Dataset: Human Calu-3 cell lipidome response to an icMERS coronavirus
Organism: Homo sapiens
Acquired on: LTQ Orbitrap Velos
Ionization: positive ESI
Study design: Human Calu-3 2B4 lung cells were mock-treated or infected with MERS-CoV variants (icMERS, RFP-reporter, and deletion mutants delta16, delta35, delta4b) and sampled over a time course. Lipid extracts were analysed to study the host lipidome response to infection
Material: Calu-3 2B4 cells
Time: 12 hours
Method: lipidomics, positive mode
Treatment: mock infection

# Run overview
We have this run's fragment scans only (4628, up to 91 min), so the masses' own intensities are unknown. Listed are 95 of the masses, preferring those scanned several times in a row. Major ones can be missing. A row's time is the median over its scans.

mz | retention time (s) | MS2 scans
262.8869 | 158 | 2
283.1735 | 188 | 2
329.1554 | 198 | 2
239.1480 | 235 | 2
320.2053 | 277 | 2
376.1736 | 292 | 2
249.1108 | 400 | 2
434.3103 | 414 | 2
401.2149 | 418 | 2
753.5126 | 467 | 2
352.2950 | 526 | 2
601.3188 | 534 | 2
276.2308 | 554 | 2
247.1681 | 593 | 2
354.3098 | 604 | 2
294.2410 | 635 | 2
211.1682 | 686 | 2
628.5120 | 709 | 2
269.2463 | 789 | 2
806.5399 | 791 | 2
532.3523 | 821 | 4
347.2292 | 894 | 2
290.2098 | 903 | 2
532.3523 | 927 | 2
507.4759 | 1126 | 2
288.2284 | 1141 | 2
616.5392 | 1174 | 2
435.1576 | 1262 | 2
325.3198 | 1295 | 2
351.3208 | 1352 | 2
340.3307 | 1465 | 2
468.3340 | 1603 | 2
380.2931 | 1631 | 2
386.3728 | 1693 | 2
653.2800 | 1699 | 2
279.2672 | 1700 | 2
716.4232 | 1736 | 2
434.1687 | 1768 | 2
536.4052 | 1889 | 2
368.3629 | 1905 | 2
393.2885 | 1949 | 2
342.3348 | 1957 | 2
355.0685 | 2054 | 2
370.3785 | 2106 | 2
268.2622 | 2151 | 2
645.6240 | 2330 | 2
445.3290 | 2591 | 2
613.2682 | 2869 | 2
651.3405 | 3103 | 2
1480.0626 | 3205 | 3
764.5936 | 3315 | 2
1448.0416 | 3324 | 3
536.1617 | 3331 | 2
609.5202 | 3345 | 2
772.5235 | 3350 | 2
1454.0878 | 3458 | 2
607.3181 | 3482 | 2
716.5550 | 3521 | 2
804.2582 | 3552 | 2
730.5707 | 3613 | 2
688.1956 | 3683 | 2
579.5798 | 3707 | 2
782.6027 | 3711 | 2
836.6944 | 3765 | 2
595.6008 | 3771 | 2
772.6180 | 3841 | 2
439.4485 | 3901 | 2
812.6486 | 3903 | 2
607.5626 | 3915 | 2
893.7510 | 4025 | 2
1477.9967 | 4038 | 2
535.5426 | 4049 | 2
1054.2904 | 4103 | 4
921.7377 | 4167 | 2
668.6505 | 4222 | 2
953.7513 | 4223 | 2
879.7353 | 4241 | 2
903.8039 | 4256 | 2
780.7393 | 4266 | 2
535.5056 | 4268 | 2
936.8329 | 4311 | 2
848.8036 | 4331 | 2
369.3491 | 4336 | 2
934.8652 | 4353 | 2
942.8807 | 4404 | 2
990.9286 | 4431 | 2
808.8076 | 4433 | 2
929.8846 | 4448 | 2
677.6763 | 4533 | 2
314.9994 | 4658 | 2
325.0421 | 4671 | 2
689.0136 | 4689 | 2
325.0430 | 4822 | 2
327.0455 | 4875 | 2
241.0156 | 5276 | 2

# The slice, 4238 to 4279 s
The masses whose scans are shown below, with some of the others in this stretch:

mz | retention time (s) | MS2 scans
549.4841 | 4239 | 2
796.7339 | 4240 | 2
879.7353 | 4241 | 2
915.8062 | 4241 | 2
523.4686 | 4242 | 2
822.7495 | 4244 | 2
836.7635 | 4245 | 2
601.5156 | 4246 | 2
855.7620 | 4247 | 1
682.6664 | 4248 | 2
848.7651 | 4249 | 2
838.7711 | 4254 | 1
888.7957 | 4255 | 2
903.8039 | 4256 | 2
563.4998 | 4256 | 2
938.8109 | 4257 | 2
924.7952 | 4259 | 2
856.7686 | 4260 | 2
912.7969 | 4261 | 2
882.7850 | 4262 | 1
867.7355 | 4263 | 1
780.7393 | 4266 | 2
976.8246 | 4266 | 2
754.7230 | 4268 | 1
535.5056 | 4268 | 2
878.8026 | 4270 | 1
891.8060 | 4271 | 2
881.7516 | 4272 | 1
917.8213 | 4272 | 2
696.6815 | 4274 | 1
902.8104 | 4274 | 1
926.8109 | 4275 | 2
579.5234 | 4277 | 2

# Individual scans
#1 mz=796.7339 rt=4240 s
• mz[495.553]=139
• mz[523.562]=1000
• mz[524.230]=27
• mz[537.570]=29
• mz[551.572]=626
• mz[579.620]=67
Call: Best ion formula, uncertain: C49H98NO6+. This scan alone may not settle the call.

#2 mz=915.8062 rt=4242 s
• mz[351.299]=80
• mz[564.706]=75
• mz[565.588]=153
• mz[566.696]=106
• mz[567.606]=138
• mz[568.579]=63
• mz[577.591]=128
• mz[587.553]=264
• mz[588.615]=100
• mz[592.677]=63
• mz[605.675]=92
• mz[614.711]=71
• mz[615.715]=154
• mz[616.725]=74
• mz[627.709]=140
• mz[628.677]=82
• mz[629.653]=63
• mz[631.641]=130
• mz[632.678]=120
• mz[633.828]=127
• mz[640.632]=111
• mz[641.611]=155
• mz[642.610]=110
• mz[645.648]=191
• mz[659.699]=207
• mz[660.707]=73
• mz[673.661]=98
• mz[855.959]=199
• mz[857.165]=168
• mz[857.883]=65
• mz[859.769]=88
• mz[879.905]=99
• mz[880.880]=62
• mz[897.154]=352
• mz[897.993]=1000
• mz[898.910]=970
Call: Best ion formula, uncertain: C57H107N2O6+. Another ion of the same compound would help confirm this.

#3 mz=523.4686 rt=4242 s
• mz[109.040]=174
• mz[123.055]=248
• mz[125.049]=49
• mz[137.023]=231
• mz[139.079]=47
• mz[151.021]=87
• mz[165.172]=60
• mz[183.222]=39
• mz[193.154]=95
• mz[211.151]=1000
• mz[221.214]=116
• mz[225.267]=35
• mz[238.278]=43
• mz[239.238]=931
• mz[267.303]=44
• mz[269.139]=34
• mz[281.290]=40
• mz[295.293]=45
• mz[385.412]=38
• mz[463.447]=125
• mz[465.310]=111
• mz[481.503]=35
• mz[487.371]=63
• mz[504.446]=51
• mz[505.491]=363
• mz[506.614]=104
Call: Ion formula C33H63O4+; adduct and structure open. This scan alone may not settle the call.

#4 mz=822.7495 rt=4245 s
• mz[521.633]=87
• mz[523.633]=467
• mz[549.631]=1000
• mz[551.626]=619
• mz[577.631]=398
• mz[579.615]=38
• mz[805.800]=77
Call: Best ion formula, uncertain: C51H100NO6+. This scan alone may not settle the call.

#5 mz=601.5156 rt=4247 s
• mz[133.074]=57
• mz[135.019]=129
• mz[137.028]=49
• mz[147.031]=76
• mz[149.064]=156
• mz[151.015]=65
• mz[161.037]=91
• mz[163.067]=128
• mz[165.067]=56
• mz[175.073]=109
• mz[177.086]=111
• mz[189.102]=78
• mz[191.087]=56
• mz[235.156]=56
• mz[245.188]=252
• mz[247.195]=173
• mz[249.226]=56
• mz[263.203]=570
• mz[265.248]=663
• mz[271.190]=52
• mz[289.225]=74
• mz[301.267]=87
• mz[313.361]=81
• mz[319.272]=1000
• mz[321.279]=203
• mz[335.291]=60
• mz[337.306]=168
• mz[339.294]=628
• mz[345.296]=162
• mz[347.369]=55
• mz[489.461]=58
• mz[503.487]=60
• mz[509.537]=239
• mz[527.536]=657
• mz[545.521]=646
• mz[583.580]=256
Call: Best ion formula, uncertain: C39H69O4+. Some main peaks are unassigned, so the spectrum may be mixed.

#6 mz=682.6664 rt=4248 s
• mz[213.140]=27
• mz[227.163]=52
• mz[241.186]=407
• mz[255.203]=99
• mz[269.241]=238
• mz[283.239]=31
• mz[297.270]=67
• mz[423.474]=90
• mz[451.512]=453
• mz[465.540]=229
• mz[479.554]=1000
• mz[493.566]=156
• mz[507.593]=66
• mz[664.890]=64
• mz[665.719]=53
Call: Best ion formula, uncertain: C43H88NO4+. This scan alone may not settle the call. Estimated probability 0.87.
Fragment ions:
- 465.540 C33H69+
- 479.554 C34H71+

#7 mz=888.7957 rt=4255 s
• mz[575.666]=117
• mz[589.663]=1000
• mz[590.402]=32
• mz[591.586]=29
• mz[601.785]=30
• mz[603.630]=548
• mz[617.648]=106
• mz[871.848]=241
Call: Ion formula C56H106NO6+; adduct and structure open. Estimated probability 0.98. Likely class: Glycerolipids. This scan alone may not settle the call.
Fragment ions:
- 589.663 C42H85+

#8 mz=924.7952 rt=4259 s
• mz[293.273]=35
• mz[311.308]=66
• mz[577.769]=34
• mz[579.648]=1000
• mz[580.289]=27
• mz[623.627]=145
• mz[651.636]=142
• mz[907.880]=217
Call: Ion formula C59H106NO6+; adduct and structure open. This scan alone may not settle the call.

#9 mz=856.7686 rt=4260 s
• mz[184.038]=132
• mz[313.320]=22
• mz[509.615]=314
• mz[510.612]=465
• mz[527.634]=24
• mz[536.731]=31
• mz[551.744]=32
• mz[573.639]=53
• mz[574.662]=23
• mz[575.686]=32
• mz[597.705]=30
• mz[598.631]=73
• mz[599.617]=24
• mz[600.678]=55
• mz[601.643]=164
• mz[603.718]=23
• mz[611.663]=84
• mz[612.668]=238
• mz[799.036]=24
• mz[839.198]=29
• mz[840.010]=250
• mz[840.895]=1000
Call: Best ion formula, uncertain: C55H102NO5+. This scan alone may not settle the call.

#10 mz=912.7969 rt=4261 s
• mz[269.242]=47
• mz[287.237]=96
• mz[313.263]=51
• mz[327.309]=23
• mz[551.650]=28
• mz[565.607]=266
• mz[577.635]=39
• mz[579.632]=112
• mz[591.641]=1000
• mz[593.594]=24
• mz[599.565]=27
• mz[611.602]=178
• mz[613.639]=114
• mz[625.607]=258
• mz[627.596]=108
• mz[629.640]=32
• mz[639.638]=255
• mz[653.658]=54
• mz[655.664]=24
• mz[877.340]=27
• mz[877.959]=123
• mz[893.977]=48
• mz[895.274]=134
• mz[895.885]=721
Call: Best ion formula, uncertain: C58H106NO6+.

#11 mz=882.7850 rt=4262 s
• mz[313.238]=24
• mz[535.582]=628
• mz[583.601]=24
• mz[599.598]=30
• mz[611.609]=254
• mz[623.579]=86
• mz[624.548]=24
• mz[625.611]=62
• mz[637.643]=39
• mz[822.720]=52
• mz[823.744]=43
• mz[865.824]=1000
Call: Best ion formula, uncertain: C57H104NO5+. This scan alone may not settle the call.

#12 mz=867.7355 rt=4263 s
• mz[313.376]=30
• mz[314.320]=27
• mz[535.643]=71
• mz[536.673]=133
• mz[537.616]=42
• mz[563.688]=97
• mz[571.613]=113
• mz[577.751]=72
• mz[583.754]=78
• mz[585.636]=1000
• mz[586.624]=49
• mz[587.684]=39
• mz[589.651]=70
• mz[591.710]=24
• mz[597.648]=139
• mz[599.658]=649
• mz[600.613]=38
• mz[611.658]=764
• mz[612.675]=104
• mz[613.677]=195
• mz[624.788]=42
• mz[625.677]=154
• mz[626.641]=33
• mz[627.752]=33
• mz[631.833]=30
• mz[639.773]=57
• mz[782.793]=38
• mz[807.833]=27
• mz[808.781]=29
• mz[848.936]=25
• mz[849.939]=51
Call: Ion formula C54H100NaO6+; adduct and structure open. This scan alone may not settle the call.

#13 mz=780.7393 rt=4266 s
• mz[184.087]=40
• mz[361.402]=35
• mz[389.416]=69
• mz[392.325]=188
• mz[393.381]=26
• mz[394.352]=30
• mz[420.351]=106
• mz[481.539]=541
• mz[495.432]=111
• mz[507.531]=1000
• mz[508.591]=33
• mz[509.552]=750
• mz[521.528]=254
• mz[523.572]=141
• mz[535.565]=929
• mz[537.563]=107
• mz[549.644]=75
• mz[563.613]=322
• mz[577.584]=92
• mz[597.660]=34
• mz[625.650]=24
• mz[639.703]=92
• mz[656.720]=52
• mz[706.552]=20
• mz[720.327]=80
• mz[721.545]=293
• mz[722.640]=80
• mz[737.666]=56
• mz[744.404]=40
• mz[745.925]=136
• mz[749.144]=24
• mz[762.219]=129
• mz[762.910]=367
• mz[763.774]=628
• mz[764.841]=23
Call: Best ion formula, uncertain: C49H98NO5+.

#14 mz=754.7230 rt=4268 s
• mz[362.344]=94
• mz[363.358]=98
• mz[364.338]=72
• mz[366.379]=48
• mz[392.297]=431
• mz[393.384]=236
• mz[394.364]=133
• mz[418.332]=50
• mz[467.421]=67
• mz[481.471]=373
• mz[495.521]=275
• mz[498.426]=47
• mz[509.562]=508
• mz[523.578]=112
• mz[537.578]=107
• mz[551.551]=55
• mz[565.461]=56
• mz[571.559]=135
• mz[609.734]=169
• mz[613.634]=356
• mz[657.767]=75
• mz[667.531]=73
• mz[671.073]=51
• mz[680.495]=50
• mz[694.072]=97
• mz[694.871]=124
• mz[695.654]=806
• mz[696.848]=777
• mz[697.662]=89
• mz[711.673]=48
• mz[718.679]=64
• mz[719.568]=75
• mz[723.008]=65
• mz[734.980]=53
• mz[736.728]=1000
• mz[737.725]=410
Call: Best ion formula, uncertain: C47H96NO5+. This scan alone may not settle the call.

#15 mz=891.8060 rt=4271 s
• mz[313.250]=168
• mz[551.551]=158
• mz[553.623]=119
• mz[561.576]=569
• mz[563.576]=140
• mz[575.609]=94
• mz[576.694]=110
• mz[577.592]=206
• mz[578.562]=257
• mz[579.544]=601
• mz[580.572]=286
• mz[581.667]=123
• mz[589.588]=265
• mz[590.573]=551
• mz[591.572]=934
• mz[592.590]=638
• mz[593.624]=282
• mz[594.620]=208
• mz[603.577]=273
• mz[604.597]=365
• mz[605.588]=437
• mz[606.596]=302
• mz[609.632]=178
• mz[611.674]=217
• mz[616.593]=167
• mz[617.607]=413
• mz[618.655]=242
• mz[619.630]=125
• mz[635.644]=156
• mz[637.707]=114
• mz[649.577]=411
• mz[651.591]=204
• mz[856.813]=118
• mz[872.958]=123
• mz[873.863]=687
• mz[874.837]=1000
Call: Best ion formula, uncertain: C55H107N2O6+. Another ion of the same compound would help confirm this. Estimated probability 0.78.
Fragment ions:
- 551.551 C35H71N2O2+
- 563.576 C38H75O2+
- 577.592 C39H77O2+
- 579.544 C36H71N2O3+
- 591.572 C39H75O3+
- 593.624 C40H81O2+
- 594.620 C39H80NO2+
- 605.588 C40H77O3+
- 609.632 C44H81+
- 618.655 C42H84NO+
- 635.644 C41H83N2O2+
- 649.577 C41H77O5+
- 651.591 C41H79O5+

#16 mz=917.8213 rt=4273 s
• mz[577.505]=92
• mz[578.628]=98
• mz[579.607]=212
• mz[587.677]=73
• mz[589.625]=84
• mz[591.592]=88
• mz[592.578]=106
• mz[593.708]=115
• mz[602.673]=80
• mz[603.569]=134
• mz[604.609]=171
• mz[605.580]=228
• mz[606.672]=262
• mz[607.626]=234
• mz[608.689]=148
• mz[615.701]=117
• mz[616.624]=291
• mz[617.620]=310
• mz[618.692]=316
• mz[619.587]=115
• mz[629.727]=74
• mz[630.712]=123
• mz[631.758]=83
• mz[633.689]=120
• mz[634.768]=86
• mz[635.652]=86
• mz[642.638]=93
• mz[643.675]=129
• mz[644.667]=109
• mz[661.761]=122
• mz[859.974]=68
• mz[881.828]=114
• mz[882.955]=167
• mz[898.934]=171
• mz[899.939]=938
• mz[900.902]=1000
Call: Best ion formula, uncertain: C57H109N2O6+. This scan alone may not settle the call.

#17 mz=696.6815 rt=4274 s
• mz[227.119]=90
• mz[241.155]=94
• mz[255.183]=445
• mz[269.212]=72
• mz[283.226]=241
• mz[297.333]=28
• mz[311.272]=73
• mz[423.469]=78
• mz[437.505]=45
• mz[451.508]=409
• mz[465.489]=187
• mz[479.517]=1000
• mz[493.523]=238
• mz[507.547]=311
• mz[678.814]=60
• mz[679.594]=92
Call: Best ion formula, uncertain: C44H90NO4+. This scan alone may not settle the call. Estimated probability 0.68.
Fragment ions:
- 283.226 C17H31O3+
- 311.272 C23H35+
- 479.517 C33H67O+
- 507.547 C35H71O+ (C9H19NO3 lost)

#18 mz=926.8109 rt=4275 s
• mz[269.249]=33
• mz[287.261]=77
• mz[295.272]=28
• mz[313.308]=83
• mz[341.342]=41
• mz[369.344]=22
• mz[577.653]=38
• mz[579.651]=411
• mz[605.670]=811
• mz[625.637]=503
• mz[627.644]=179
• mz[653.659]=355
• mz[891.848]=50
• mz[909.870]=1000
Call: Ion formula C59H108NO6+; adduct and structure open. This scan alone may not settle the call.

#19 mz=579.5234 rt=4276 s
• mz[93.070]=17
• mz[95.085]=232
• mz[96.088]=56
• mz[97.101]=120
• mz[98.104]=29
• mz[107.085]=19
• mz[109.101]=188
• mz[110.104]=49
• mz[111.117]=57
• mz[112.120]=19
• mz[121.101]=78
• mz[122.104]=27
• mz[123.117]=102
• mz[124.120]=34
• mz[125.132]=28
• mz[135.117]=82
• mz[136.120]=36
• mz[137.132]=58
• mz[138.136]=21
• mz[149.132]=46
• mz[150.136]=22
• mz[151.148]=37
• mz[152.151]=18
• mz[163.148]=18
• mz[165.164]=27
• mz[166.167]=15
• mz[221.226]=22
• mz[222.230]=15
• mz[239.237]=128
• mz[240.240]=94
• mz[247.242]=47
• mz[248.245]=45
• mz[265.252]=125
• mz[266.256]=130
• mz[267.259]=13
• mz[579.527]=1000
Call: Small ions: 165.164 C12H21+, 163.148 C12H19+, 151.148 C11H19+, 149.132 C11H17+, 137.132 C10H17+, 135.117 C10H15+, 125.132 C9H17+, 123.117 C9H15+, 121.101 C9H13+, 111.117 C8H15+, 109.101 C8H13+, 107.085 C8H11+, 97.101 C7H13+, 95.085 C7H11+, 93.070 C7H9+. No formula scored well. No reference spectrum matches.

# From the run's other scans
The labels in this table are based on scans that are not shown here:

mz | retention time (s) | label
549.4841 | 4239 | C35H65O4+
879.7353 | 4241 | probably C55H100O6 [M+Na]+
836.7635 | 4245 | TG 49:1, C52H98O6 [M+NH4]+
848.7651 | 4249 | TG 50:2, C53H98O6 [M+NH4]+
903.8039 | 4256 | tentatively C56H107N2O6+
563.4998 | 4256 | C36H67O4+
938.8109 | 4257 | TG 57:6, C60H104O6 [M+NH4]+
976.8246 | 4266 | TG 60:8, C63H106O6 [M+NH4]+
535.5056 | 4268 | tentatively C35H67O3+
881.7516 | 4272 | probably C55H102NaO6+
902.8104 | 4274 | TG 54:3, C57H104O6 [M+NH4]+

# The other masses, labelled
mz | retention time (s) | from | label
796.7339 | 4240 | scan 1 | tentatively C49H98NO6+
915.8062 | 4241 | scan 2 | tentatively C57H107N2O6+
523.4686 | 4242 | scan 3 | probably C33H63O4+
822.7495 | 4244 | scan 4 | tentatively C51H100NO6+
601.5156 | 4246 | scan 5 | tentatively C39H69O4+ (the spectrum may be mixed)
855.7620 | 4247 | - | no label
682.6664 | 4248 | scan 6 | tentatively C43H88NO4+
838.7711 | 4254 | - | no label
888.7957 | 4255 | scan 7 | probably C56H106NO6+
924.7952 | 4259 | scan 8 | probably C59H106NO6+
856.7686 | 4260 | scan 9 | tentatively C55H102NO5+
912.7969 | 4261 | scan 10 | tentatively C58H106NO6+
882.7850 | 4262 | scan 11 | tentatively C57H104NO5+
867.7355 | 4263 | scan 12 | probably C54H100NaO6+
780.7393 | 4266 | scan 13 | tentatively C49H98NO5+
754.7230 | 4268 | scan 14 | tentatively C47H96NO5+
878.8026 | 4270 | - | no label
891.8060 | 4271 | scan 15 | tentatively C55H107N2O6+
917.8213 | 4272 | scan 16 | tentatively C57H109N2O6+
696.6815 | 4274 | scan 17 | tentatively C44H90NO4+
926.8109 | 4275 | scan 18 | probably C59H108NO6+
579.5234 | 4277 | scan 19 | no label